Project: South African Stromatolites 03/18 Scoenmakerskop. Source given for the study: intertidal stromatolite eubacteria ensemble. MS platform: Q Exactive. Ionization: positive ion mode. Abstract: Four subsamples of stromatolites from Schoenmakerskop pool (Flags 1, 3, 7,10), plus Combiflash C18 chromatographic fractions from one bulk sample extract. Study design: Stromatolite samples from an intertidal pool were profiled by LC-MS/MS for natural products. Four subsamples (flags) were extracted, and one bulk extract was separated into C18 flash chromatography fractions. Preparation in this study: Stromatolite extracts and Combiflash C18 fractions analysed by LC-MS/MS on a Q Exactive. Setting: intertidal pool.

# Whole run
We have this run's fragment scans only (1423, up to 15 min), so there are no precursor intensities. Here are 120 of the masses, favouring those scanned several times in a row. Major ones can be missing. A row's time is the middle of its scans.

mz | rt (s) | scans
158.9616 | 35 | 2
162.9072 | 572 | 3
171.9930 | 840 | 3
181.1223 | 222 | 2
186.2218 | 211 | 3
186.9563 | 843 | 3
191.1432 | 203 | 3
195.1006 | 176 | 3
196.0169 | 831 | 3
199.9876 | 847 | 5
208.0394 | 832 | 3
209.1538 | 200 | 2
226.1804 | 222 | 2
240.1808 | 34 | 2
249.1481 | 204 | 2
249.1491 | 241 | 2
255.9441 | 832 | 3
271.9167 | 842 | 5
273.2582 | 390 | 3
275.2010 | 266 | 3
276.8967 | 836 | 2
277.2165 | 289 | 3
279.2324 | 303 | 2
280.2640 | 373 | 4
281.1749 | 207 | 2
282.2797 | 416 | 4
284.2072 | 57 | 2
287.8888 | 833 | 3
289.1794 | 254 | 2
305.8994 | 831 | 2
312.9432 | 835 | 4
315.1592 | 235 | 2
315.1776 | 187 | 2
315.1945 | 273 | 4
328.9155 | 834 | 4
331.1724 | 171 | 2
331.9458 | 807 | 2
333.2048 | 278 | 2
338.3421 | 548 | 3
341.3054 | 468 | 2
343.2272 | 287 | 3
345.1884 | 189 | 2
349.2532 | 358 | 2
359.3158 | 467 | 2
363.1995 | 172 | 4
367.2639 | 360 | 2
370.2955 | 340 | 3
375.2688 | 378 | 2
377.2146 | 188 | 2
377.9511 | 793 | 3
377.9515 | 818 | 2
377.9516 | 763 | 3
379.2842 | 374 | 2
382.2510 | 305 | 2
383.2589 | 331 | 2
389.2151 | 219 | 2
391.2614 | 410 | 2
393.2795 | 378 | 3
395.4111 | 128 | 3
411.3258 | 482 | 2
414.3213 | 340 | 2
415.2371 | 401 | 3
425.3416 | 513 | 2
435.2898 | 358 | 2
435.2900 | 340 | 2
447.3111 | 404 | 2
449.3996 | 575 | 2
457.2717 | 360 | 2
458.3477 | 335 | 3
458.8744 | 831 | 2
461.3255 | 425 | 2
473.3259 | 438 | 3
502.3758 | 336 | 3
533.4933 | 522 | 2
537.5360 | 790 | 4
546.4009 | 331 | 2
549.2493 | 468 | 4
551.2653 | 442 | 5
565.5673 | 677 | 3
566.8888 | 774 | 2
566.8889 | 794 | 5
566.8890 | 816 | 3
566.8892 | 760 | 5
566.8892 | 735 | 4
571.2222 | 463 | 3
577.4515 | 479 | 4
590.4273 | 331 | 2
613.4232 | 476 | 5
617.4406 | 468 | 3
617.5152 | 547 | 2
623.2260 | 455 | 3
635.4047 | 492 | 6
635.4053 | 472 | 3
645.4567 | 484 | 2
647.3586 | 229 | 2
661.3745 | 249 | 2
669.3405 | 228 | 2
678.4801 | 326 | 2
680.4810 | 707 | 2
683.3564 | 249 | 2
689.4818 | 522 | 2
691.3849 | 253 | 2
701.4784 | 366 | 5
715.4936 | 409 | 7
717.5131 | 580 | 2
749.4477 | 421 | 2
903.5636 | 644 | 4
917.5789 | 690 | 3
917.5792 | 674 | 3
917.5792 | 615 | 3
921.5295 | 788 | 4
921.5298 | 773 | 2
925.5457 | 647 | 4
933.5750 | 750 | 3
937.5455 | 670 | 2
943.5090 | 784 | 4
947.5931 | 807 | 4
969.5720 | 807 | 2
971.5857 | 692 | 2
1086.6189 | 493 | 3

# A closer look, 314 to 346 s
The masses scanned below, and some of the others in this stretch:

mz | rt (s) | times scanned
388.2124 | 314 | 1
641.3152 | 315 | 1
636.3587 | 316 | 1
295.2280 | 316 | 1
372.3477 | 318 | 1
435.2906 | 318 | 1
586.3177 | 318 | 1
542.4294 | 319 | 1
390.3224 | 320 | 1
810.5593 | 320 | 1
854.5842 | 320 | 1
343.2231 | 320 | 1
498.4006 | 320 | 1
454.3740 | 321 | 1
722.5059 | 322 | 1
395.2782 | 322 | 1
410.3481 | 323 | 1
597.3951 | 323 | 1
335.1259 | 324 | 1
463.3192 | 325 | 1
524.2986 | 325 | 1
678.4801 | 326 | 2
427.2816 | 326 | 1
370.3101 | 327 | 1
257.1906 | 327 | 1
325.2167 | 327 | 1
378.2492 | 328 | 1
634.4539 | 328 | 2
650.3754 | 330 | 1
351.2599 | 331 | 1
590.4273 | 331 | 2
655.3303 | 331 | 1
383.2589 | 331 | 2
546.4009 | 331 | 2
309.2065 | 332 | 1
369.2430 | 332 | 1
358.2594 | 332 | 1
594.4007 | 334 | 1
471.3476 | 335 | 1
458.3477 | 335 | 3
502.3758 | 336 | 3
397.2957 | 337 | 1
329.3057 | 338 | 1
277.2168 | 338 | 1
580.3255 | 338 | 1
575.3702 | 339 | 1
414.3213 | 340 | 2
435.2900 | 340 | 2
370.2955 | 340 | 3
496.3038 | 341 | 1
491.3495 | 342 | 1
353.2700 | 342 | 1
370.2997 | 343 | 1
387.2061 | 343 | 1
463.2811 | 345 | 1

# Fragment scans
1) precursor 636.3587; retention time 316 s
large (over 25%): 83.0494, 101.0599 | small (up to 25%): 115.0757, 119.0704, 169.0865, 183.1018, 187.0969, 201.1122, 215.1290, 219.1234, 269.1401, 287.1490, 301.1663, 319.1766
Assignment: C30H54NO13+; most likely C30H50O13 as [M+NH4]+. No structure assigned.
Fragment ions:
  m/z 83.0494 C5H7O+
  m/z 101.0599 C5H9O2+
  m/z 115.0757 C6H11O2+
  m/z 169.0865 C9H13O3+
  m/z 183.1018 C10H15O3+
  m/z 201.1122 C10H17O4+
  m/z 287.1490 C14H23O6+

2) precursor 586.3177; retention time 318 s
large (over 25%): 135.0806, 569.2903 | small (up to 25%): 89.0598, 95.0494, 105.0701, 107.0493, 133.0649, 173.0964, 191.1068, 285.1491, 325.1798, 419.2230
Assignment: Tentatively CC(C)(c1ccc(O)cc1)c1ccc(OCC(O)COc2ccc(C(C)(C)c3ccc(OCC4CO4)cc3)cc2)cc1 or a related isomer (C36H40O6, [M+NH4]+). Class: Benzene and substituted derivatives.
Fragment ions:
  m/z 107.0493 C7H7O+
  m/z 133.0649 C9H9O+
  m/z 135.0806 C9H11O+
  m/z 173.0964 C12H13O+
  m/z 285.1491 C18H21O3+
  m/z 325.1798 C21H25O3+
  m/z 569.2903 C36H41O6+ loss of NH3
Candidates for C36H40O6 [M+NH4]+, with the chance of each:
  CC(C)(c1ccc(O)cc1)c1ccc(OCC(O)COc2ccc(C(C)(C)c3ccc(OCC4CO4)cc3)cc2)cc1 39%
  CC1(C)c2ccc(cc2)OCC(O)COc2ccc(cc2)C(C)(C)c2ccc(cc2)OCC(O)COc2ccc1cc2 32%
  something else 29%

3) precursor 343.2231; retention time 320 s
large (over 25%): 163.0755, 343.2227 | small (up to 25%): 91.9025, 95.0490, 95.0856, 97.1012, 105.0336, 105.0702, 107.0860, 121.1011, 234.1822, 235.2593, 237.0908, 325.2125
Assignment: C17H31N2O5+ fits the precursor's mass; [M+H]+ of C17H30N2O5. Structure not assigned.
Fragment ions:
  m/z 95.0856 C7H11+
  m/z 105.0336 C7H5O+
  m/z 105.0702 C8H9+
  m/z 121.1011 C9H13+
  m/z 163.0755 C10H11O2+
  m/z 325.2125 C17H29N2O4+ loss of H2O
  m/z 343.2227 C17H31N2O5+ precursor

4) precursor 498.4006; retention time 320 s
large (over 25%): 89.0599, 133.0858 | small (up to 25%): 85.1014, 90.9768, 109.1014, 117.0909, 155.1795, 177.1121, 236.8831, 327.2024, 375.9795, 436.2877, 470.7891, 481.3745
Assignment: Tentatively CCCCCCCCCCCOCCOCCOCCOCCOCCOCCOCCO or a related isomer (C25H52O8, [M+NH4]+). Class: Organooxygen compounds.
Fragment ions:
  m/z 85.1014 C6H13+
  m/z 89.0599 C4H9O2+
  m/z 109.1014 C8H13+
  m/z 117.0909 C6H13O2+
  m/z 133.0858 C6H13O3+
  m/z 155.1795 C11H23+
  m/z 177.1121 C8H17O4+
  m/z 327.2024 C14H31O8+ loss of C11H25N
  m/z 481.3745 C25H53O8+ loss of NH3

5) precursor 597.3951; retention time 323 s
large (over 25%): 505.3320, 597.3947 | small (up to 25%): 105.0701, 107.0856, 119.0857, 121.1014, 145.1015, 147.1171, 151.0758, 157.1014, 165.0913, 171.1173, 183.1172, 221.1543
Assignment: Best ion formula, uncertain: C40H53O4+. Class: Prenol lipids.
Fragment ions:
  m/z 105.0701 C8H9+
  m/z 107.0856 C8H11+
  m/z 119.0857 C9H11+
  m/z 121.1014 C9H13+
  m/z 145.1015 C11H13+
  m/z 147.1171 C11H15+
  m/z 151.0758 C9H11O2+
  m/z 157.1014 C12H13+
  m/z 165.0913 C10H13O2+
  m/z 171.1173 C13H15+
  m/z 183.1172 C14H15+
  m/z 221.1543 C14H21O2+
  m/z 505.3320 C33H45O4+ loss of C7H8
  m/z 597.3947 C40H53O4+ precursor

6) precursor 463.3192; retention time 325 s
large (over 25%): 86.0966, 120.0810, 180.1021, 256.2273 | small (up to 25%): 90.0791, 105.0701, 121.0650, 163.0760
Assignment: C26H43N2O5+; most likely C26H42N2O5 as [M+H]+. No structure assigned.
Fragment ions:
  m/z 86.0966 C5H12N+
  m/z 120.0810 C8H10N+
  m/z 163.0760 C10H11O2+
  m/z 180.1021 C10H14NO2+
  m/z 256.2273 C15H30NO2+
Candidates for C26H42N2O5 [M+H]+, with the chance of each:
  CCCCCCCCC(O)C(=O)NC(CC(C)C)C(=O)NC(Cc1ccccc1)C(=O)OC (in silico) 7%
  CCCCCCCC(O)CC(=O)NC(CC(C)C)C(=O)NC(Cc1ccccc1)C(=O)OC (in silico) 5%
  something else 88%

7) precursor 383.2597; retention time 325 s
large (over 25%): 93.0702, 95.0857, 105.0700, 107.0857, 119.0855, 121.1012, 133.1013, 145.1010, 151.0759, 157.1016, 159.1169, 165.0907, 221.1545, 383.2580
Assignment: C25H35O3+; most likely C25H34O3 as [M+H]+. No structure assigned.
Fragment ions:
  m/z 93.0702 C7H9+
  m/z 95.0857 C7H11+
  m/z 105.0700 C8H9+
  m/z 107.0857 C8H11+
  m/z 119.0855 C9H11+
  m/z 121.1012 C9H13+
  m/z 133.1013 C10H13+
  m/z 145.1010 C11H13+
  m/z 151.0759 C9H11O2+
  m/z 157.1016 C12H13+
  m/z 159.1169 C12H15+
  m/z 165.0907 C10H13O2+
  m/z 221.1545 C14H21O2+ loss of C11H14O
  m/z 383.2580 C25H35O3+ precursor
Candidates for C25H34O3 [M+H]+, with the chance of each:
  5,6-epoxy-3-hydroxy-5,6-dihydro-12'-apo-beta-caroten-12'-al, CC(C=O)=CC=CC=C(C)C=CC=C(C)C=CC12OC1(C)CC(O)CC2(C)C 25%
  CC(C=O)=CC=CC=C(C)C=CC=C(C)C=C=C1C(C)(C)CC(O)CC1(C)O 4%
  CC(C=CC=C(C)C=CC1=C(C)C(=O)C(O)CC1(C)C)=CC=CC=C(C)CO (in silico) 3%
  something else 68%

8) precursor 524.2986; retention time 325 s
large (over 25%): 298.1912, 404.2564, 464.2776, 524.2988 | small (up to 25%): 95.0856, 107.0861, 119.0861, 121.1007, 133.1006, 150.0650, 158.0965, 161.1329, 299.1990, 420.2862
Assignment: Best ion formula, uncertain: C29H43NNaO6+.
Fragment ions:
  m/z 298.1912 C18H27NaO2+•
  m/z 299.1990 C18H28NaO2+
  m/z 404.2564 C25H35NNaO2+ loss of C4H8O4
  m/z 464.2776 C27H39NNaO4+ loss of C2H4O2
  m/z 524.2988 C29H43NNaO6+ precursor

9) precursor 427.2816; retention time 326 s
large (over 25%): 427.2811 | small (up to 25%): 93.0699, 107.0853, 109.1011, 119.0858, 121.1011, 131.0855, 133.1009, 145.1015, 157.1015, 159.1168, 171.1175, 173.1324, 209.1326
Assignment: Ion C25H40NaO4+; neutral C25H40O4, RDBE 6; structure open.
Fragment ions:
  m/z 93.0699 C7H9+
  m/z 107.0853 C8H11+
  m/z 109.1011 C8H13+
  m/z 119.0858 C9H11+
  m/z 121.1011 C9H13+
  m/z 131.0855 C10H11+
  m/z 133.1009 C10H13+
  m/z 145.1015 C11H13+
  m/z 157.1015 C12H13+
  m/z 159.1168 C12H15+
  m/z 171.1175 C13H15+
  m/z 173.1324 C13H17+
  m/z 209.1326 C16H17+
  m/z 427.2811 C25H40NaO4+ precursor

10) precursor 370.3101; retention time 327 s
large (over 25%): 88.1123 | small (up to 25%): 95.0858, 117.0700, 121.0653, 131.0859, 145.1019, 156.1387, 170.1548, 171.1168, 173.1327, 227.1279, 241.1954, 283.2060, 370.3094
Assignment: Formula C25H39NO ([M+H]+), rings plus double bonds: 7. No structure assigned.
Fragment ions:
  m/z 88.1123 C5H14N+
  m/z 95.0858 C7H11+
  m/z 117.0700 C9H9+
  m/z 121.0653 C8H9O+
  m/z 131.0859 C10H11+
  m/z 145.1019 C11H13+
  m/z 156.1387 C9H18NO+
  m/z 170.1548 C10H20NO+
  m/z 171.1168 C13H15+ loss of C12H25NO
  m/z 173.1327 C13H17+ loss of C12H23NO
  m/z 241.1954 C18H25+ loss of C7H15NO
  m/z 283.2060 C20H27O+ loss of C5H13N
  m/z 370.3094 C25H40NO+ precursor

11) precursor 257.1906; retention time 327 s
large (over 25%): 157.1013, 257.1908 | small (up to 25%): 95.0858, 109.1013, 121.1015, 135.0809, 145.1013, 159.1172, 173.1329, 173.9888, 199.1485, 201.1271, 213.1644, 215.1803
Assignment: The ion is C18H25O+. Class: Prenol lipids.
Fragment ions:
  m/z 95.0858 C7H11+ loss of C11H14O
  m/z 109.1013 C8H13+ loss of C10H12O
  m/z 121.1015 C9H13+ loss of C9H12O
  m/z 135.0809 C9H11O+ loss of C9H14
  m/z 145.1013 C11H13+ loss of C7H12O
  m/z 157.1013 C12H13+ loss of C6H12O
  m/z 159.1172 C12H15+ loss of C6H10O
  m/z 173.1329 C13H17+ loss of C5H8O
  m/z 199.1485 C15H19+ loss of C3H6O
  m/z 201.1271 C14H17O+ loss of C4H8
  m/z 213.1644 C16H21+ loss of C2H4O
  m/z 215.1803 C16H23+ loss of C2H2O
  m/z 257.1908 C18H25O+ precursor

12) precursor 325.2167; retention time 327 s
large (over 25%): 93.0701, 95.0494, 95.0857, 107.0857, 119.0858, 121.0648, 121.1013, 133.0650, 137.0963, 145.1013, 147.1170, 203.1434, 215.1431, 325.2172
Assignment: The ion is C22H29O2+.
Fragment ions:
  m/z 93.0701 C7H9+
  m/z 95.0494 C6H7O+
  m/z 95.0857 C7H11+
  m/z 107.0857 C8H11+
  m/z 119.0858 C9H11+
  m/z 121.0648 C8H9O+
  m/z 121.1013 C9H13+
  m/z 133.0650 C9H9O+ loss of C13H20O
  m/z 137.0963 C9H13O+ loss of C13H16O
  m/z 145.1013 C11H13+ loss of C11H16O2
  m/z 147.1170 C11H15+ loss of C11H14O2
  m/z 203.1434 C14H19O+ loss of C8H10O
  m/z 215.1431 C15H19O+ loss of C7H10O
  m/z 325.2172 C22H29O2+ precursor

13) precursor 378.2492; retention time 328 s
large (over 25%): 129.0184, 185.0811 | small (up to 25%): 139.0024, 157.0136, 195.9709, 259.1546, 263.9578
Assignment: Putatively Tributyl citrate (C18H32O7, [M+NH4]+): CCCCOC(=O)CC(O)(CC(=O)OCCCC)C(=O)OCCCC.
Fragment ions:
  m/z 129.0184 C5H5O4+
  m/z 157.0136 C6H5O5+
  m/z 185.0811 C9H13O4+
  m/z 259.1546 C13H23O5+ loss of C5H13NO2

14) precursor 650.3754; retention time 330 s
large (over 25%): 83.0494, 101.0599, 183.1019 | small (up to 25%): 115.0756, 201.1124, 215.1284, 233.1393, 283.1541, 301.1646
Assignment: C31H56NO13+; most likely C31H52O13 as [M+NH4]+. No structure assigned. Class: Carboxylic acids and derivatives.
Fragment ions:
  m/z 83.0494 C5H7O+
  m/z 101.0599 C5H9O2+
  m/z 115.0756 C6H11O2+
  m/z 183.1019 C10H15O3+
  m/z 201.1124 C10H17O4+
  m/z 215.1284 C11H19O4+
Candidates for C31H52O13 [M+NH4]+, with the chance of each:
  COC(=O)C(OC(=O)C(OC(=O)C(OC(=O)C(OC(=O)C(OC(=O)C(O)C(C)C)C(C)C)C(C)C)C(C)C)C(C)C)C(C)C 10%
  something else 90%

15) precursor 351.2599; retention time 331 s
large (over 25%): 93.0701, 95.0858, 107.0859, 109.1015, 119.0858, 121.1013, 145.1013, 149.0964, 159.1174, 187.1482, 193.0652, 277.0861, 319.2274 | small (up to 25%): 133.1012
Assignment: By mass alone: 149.0964 C10H13O+, 145.1013 C11H13+, 133.1012 C10H13+, 121.1013 C9H13+, 119.0858 C9H11+, 109.1015 C8H13+, 107.0859 C8H11+, 95.0858 C7H11+, 93.0701 C7H9+.

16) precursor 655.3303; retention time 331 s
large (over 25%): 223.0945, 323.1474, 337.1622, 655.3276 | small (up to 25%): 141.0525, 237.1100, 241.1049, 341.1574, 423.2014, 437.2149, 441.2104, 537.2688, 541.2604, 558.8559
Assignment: Comes out with scan 14, and together they fit one molecule, C31H52O13, as [M+NH4]+ there and [M+Na]+ here. Tentatively COC(=O)C(OC(=O)C(OC(=O)C(OC(=O)C(OC(=O)C(OC(=O)C(O)C(C)C)C(C)C)C(C)C)C(C)C)C(C)C)C(C)C (C31H52O13, [M+Na]+). Class: Carboxylic acids and derivatives.
Fragment ions:
  m/z 141.0525 C5H10NaO3+
  m/z 223.0945 C10H16NaO4+
  m/z 237.1100 C11H18NaO4+
  m/z 241.1049 C10H18NaO5+
  m/z 323.1474 C15H24NaO6+
  m/z 337.1622 C16H26NaO6+
  m/z 341.1574 C15H26NaO7+
  m/z 423.2014 C22H31O8+
  m/z 437.2149 C21H34NaO8+
  m/z 441.2104 C20H34NaO9+
  m/z 655.3276 C31H52NaO13+ precursor
Candidates for C31H52O13 [M+Na]+, with the chance of each:
  COC(=O)C(OC(=O)C(OC(=O)C(OC(=O)C(OC(=O)C(OC(=O)C(O)C(C)C)C(C)C)C(C)C)C(C)C)C(C)C)C(C)C 64%
  something else 36%

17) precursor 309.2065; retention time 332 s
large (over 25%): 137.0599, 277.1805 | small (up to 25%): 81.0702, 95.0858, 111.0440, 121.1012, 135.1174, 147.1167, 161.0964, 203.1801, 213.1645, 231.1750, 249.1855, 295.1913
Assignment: The ion is C18H29O4+.
Fragment ions:
  m/z 81.0702 C6H9+
  m/z 95.0858 C7H11+
  m/z 111.0440 C6H7O2+ loss of C12H22O2
  m/z 121.1012 C9H13+ loss of C9H16O4
  m/z 135.1174 C10H15+ loss of C8H14O4
  m/z 137.0599 C8H9O2+ loss of C10H20O2
  m/z 147.1167 C11H15+ loss of C7H14O4
  m/z 161.0964 C11H13O+ loss of C7H16O3
  m/z 203.1801 C15H23+ loss of C3H6O4
  m/z 213.1645 C16H21+
  m/z 231.1750 C16H23O+ loss of C2H6O3
  m/z 249.1855 C16H25O2+ loss of C2H4O2
  m/z 277.1805 C17H25O3+ loss of CH4O
  m/z 295.1913 C17H27O4+ loss of CH2

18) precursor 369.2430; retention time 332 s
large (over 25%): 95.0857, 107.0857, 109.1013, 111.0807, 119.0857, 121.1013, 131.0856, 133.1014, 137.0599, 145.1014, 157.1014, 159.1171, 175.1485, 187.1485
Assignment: The ion is C24H33O3+.
Fragment ions:
  m/z 95.0857 C7H11+
  m/z 107.0857 C8H11+
  m/z 109.1013 C8H13+
  m/z 111.0807 C7H11O+
  m/z 119.0857 C9H11+
  m/z 121.1013 C9H13+
  m/z 131.0856 C10H11+
  m/z 133.1014 C10H13+
  m/z 137.0599 C8H9O2+
  m/z 145.1014 C11H13+
  m/z 157.1014 C12H13+
  m/z 159.1171 C12H15+
  m/z 175.1485 C13H19+ loss of C11H14O3
  m/z 187.1485 C14H19+ loss of C10H14O3

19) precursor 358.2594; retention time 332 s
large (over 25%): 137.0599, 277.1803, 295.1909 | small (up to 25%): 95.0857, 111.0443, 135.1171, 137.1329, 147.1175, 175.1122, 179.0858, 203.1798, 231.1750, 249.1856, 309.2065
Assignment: Tentatively COC(=O)CCCCCCCCCCC1(OC)OC(=O)C(C)=C1C or a related isomer (C19H32O5, [M+NH4]+).
Fragment ions:
  m/z 111.0443 C6H7O2+
  m/z 137.0599 C8H9O2+
  m/z 179.0858 C14H11+
  m/z 231.1750 C16H23O+
  m/z 249.1856 C16H25O2+
  m/z 277.1803 C17H25O3+
  m/z 295.1909 C17H27O4+
  m/z 309.2065 C18H29O4+
Candidates for C19H32O5 [M+NH4]+, with the chance of each:
  COC(=O)CCCCCCCCCCC1(OC)OC(=O)C(C)=C1C 35%
  COC1(OC)CC(=O)C(CCCCCCCCCCO)=C(C)C1=O 4%
  something else 61%

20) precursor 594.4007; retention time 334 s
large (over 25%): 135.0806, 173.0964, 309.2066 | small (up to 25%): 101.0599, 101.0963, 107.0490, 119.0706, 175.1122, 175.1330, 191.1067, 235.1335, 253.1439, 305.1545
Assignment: C33H56NO8+; most likely C33H52O8 as [M+NH4]+. No structure assigned. Class: Benzene and substituted derivatives.
Fragment ions:
  m/z 101.0599 C5H9O2+
  m/z 101.0963 C6H13O+
  m/z 119.0706 C5H11O3+
  m/z 135.0806 C9H11O+
  m/z 173.0964 C12H13O+
  m/z 175.1122 C12H15O+
  m/z 191.1067 C12H15O2+
  m/z 235.1335 C14H19O3+
  m/z 253.1439 C14H21O4+
  m/z 309.2066 C18H29O4+
Candidates for C33H52O8 [M+NH4]+, with the chance of each:
  CCCCOCCOCC(O)COc1ccc(C(C)(C)c2ccc(OCC(O)COCCOCCCC)cc2)cc1 (in silico) 21%
  something else 79%

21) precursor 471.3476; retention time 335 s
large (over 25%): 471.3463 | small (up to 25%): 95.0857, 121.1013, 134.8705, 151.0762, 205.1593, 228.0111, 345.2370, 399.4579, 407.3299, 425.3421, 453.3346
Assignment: [M+H]+ of C30H46O4, probably enoxolone, CC1(C(=O)O)CCC2(C)CCC3(C)C(=CC(=O)C4C5(C)CCC(O)C(C)(C)C5CCC43C)C2C1.
Fragment ions:
  m/z 95.0857 C7H11+
  m/z 121.1013 C9H13+
  m/z 151.0762 C9H11O2+
  m/z 205.1593 C14H21O+
  m/z 407.3299 C29H43O+ loss of CH2O2 + H2O
  m/z 425.3421 C29H45O2+ loss of CH2O2
  m/z 471.3463 C30H47O4+ precursor
Candidates for C30H46O4 [M+H]+, with the chance of each:
  enoxolone, CC1(C(=O)O)CCC2(C)CCC3(C)C(=CC(=O)C4C5(C)CCC(O)C(C)(C)C5CCC43C)C2C1 71%
  CC1=C2C3=CCC4C5(C)CCC(O)C(C)(C)C5C(O)CC4(C)C3(C)CCC2(C(=O)O)CCC1C 4%
  Lantanolic acid, CC1(C)CCC2(C(=O)O)CCC3(C)C(=CCC4C56CCC(O)(OC5)C(C)(C)C6CCC43C)C2C1 3%
  something else 22%

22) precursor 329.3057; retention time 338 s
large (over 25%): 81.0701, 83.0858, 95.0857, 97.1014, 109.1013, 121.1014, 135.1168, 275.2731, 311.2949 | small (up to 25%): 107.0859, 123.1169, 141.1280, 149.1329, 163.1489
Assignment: C20H41O3+; most likely C20H40O3 as [M+H]+. No structure assigned. Class: Fatty Acyls.
Fragment ions:
  m/z 81.0701 C6H9+
  m/z 83.0858 C6H11+
  m/z 95.0857 C7H11+
  m/z 97.1014 C7H13+
  m/z 107.0859 C8H11+
  m/z 109.1013 C8H13+
  m/z 121.1014 C9H13+
  m/z 123.1169 C9H15+
  m/z 135.1168 C10H15+
  m/z 141.1280 C9H17O+ loss of C11H24O2
  m/z 149.1329 C11H17+
  m/z 163.1489 C12H19+
  m/z 275.2731 C20H35+ loss of 3 H2O
  m/z 311.2949 C20H39O2+ loss of H2O

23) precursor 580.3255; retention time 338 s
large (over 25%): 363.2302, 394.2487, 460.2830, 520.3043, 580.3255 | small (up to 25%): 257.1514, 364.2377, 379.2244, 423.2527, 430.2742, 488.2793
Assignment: Candidate ion formulas, none certain: C32H47NNaO7+, score 0.20. Losses from the precursor: C2H4O2 to 520.3043.

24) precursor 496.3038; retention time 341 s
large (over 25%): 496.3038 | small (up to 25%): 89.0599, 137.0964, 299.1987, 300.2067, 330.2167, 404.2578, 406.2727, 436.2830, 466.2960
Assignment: Best ion formula, uncertain: C25H47KNO6+. Another ion of the same compound would help confirm this.
Fragment ions:
  m/z 299.1987 C15H32KO3+ loss of C10H15NO3
  m/z 404.2578 C22H39KNO3+ loss of C3H8O3
  m/z 406.2727 C22H41KNO3+ loss of C3H6O3
  m/z 436.2830 C23H43KNO4+ loss of C2H4O2
  m/z 496.3038 C25H47KNO6+ precursor

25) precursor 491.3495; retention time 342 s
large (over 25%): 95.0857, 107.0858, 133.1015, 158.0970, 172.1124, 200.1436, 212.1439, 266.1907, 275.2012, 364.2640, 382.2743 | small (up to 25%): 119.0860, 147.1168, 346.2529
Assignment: Candidate ion formulas, none certain: C28H47N2O5+, score 0.49. By mass alone: 172.1124 C12H14N+, 158.0970 C11H12N+, 147.1168 C11H15+, 133.1015 C10H13+, 119.0860 C9H11+, 107.0858 C8H11+, 95.0857 C7H11+.

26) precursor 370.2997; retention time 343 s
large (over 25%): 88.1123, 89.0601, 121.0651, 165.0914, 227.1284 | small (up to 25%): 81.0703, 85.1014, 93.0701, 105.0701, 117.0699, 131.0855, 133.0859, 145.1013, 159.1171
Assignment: By mass alone: 159.1171 C12H15+, 145.1013 C11H13+, 133.0859 C6H13O3+, 131.0855 C10H11+, 121.0651 C8H9O+, 117.0699 C9H9+, 105.0701 C8H9+, 93.0701 C7H9+, 89.0601 C4H9O2+, 88.1123 C5H14N+, 85.1014 C6H13+, 81.0703 C6H9+.

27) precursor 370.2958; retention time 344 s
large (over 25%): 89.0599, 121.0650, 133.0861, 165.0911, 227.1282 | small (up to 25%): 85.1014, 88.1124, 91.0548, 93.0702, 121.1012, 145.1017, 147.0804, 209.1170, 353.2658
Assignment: The ion is C21H40NO4+. Class: Phenol ethers.
Fragment ions:
  m/z 85.1014 C6H13+
  m/z 93.0702 C7H9+
  m/z 121.0650 C8H9O+
  m/z 121.1012 C9H13+
  m/z 145.1017 C11H13+
  m/z 147.0804 C10H11O+
  m/z 165.0911 C10H13O2+
  m/z 227.1282 C12H19O4+ loss of C9H21N

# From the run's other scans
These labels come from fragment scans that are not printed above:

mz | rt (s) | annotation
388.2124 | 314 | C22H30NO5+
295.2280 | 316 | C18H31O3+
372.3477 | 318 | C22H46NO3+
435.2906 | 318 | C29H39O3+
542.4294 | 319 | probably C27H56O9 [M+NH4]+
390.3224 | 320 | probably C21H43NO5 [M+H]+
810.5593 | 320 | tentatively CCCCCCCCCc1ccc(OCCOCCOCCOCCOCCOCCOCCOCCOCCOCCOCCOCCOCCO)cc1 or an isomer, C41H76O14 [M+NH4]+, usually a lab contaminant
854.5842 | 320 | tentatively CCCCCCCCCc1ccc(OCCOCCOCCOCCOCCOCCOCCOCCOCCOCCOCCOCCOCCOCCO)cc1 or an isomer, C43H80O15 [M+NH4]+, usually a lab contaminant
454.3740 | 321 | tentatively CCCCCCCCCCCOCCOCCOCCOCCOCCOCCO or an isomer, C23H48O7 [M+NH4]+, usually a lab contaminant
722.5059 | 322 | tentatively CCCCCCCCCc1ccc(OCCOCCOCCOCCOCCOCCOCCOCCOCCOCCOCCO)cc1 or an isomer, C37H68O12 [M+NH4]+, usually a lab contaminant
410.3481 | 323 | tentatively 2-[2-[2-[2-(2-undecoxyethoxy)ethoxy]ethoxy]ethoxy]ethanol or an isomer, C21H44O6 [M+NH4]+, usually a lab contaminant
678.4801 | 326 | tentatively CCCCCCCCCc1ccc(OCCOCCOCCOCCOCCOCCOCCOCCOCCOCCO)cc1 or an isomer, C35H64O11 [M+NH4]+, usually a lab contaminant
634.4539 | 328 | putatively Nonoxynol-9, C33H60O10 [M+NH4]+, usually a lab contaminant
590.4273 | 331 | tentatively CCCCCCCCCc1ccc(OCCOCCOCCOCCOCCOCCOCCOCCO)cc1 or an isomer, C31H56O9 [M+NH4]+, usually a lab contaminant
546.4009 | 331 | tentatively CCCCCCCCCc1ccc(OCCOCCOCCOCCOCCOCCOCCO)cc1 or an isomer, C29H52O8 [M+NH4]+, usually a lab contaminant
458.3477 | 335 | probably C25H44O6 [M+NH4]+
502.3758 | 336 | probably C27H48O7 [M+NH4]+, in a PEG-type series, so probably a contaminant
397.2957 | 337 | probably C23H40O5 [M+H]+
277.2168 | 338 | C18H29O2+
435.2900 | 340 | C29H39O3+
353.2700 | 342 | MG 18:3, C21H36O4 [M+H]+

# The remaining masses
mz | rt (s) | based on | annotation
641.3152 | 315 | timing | probably [M+Na]+ of the molecule that gives 636.3587 (C30H50O13)
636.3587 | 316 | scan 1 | probably C30H50O13 [M+NH4]+
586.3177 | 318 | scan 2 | tentatively CC(C)(c1ccc(O)cc1)c1ccc(OCC(O)COc2ccc(C(C)(C)c3ccc(OCC4CO4)cc3)cc2)cc1 or an isomer, C36H40O6 [M+NH4]+, usually a lab contaminant
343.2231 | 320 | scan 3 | probably C17H30N2O5 [M+H]+
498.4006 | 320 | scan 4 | tentatively CCCCCCCCCCCOCCOCCOCCOCCOCCOCCOCCO or an isomer, C25H52O8 [M+NH4]+, usually a lab contaminant
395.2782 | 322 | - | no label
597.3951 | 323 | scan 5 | tentatively C40H53O4+
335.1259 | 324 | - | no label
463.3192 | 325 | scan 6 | probably C26H42N2O5 [M+H]+
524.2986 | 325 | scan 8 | tentatively C29H43NNaO6+
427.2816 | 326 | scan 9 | C25H40NaO4+
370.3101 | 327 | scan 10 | probably C25H39NO [M+H]+
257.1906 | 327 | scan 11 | C18H25O+
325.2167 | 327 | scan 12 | C22H29O2+
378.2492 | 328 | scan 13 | putatively Tributyl citrate, C18H32O7 [M+NH4]+, usually a lab contaminant
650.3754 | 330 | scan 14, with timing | probably [M+NH4]+ of the molecule that gives 655.3303 (C31H52O13)
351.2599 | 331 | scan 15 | no label
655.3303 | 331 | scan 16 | tentatively COC(=O)C(OC(=O)C(OC(=O)C(OC(=O)C(OC(=O)C(OC(=O)C(O)C(C)C)C(C)C)C(C)C)C(C)C)C(C)C)C(C)C, C31H52O13 [M+Na]+
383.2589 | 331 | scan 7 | probably C25H34O3 [M+H]+
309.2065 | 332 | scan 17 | C18H29O4+
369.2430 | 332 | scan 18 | C24H33O3+
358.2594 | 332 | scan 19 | tentatively COC(=O)CCCCCCCCCCC1(OC)OC(=O)C(C)=C1C or an isomer, C19H32O5 [M+NH4]+
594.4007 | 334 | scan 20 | probably C33H52O8 [M+NH4]+
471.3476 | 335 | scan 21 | likely enoxolone, C30H46O4 [M+H]+
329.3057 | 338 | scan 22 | probably C20H40O3 [M+H]+
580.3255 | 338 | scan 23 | no label
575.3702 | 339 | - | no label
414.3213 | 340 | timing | probably [M+NH4]+ of the molecule that gives 397.2957 (C23H40O5)
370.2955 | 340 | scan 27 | C21H40NO4+
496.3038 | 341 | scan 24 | tentatively C25H47KNO6+
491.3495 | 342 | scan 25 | no label
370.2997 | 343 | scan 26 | no label
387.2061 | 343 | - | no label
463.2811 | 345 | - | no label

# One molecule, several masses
- At 316 s, 2 masses probably come from one molecule, C30H50O13: 636.3587 [M+NH4]+ and 641.3152 [M+Na]+.
- At 331 s, 2 masses probably come from one molecule, tentatively COC(=O)C(OC(=O)C(OC(=O)C(OC(=O)C(OC(=O)C(OC(=O)C(O)C(C)C)C(C)C)C(C)C)C(C)C)C(C)C)C(C)C (C31H52O13): 655.3303 [M+Na]+ and 650.3754 [M+NH4]+.
- At 337 s, 2 masses probably come from one molecule, C23H40O5: 397.2957 [M+H]+ and 414.3213 [M+NH4]+.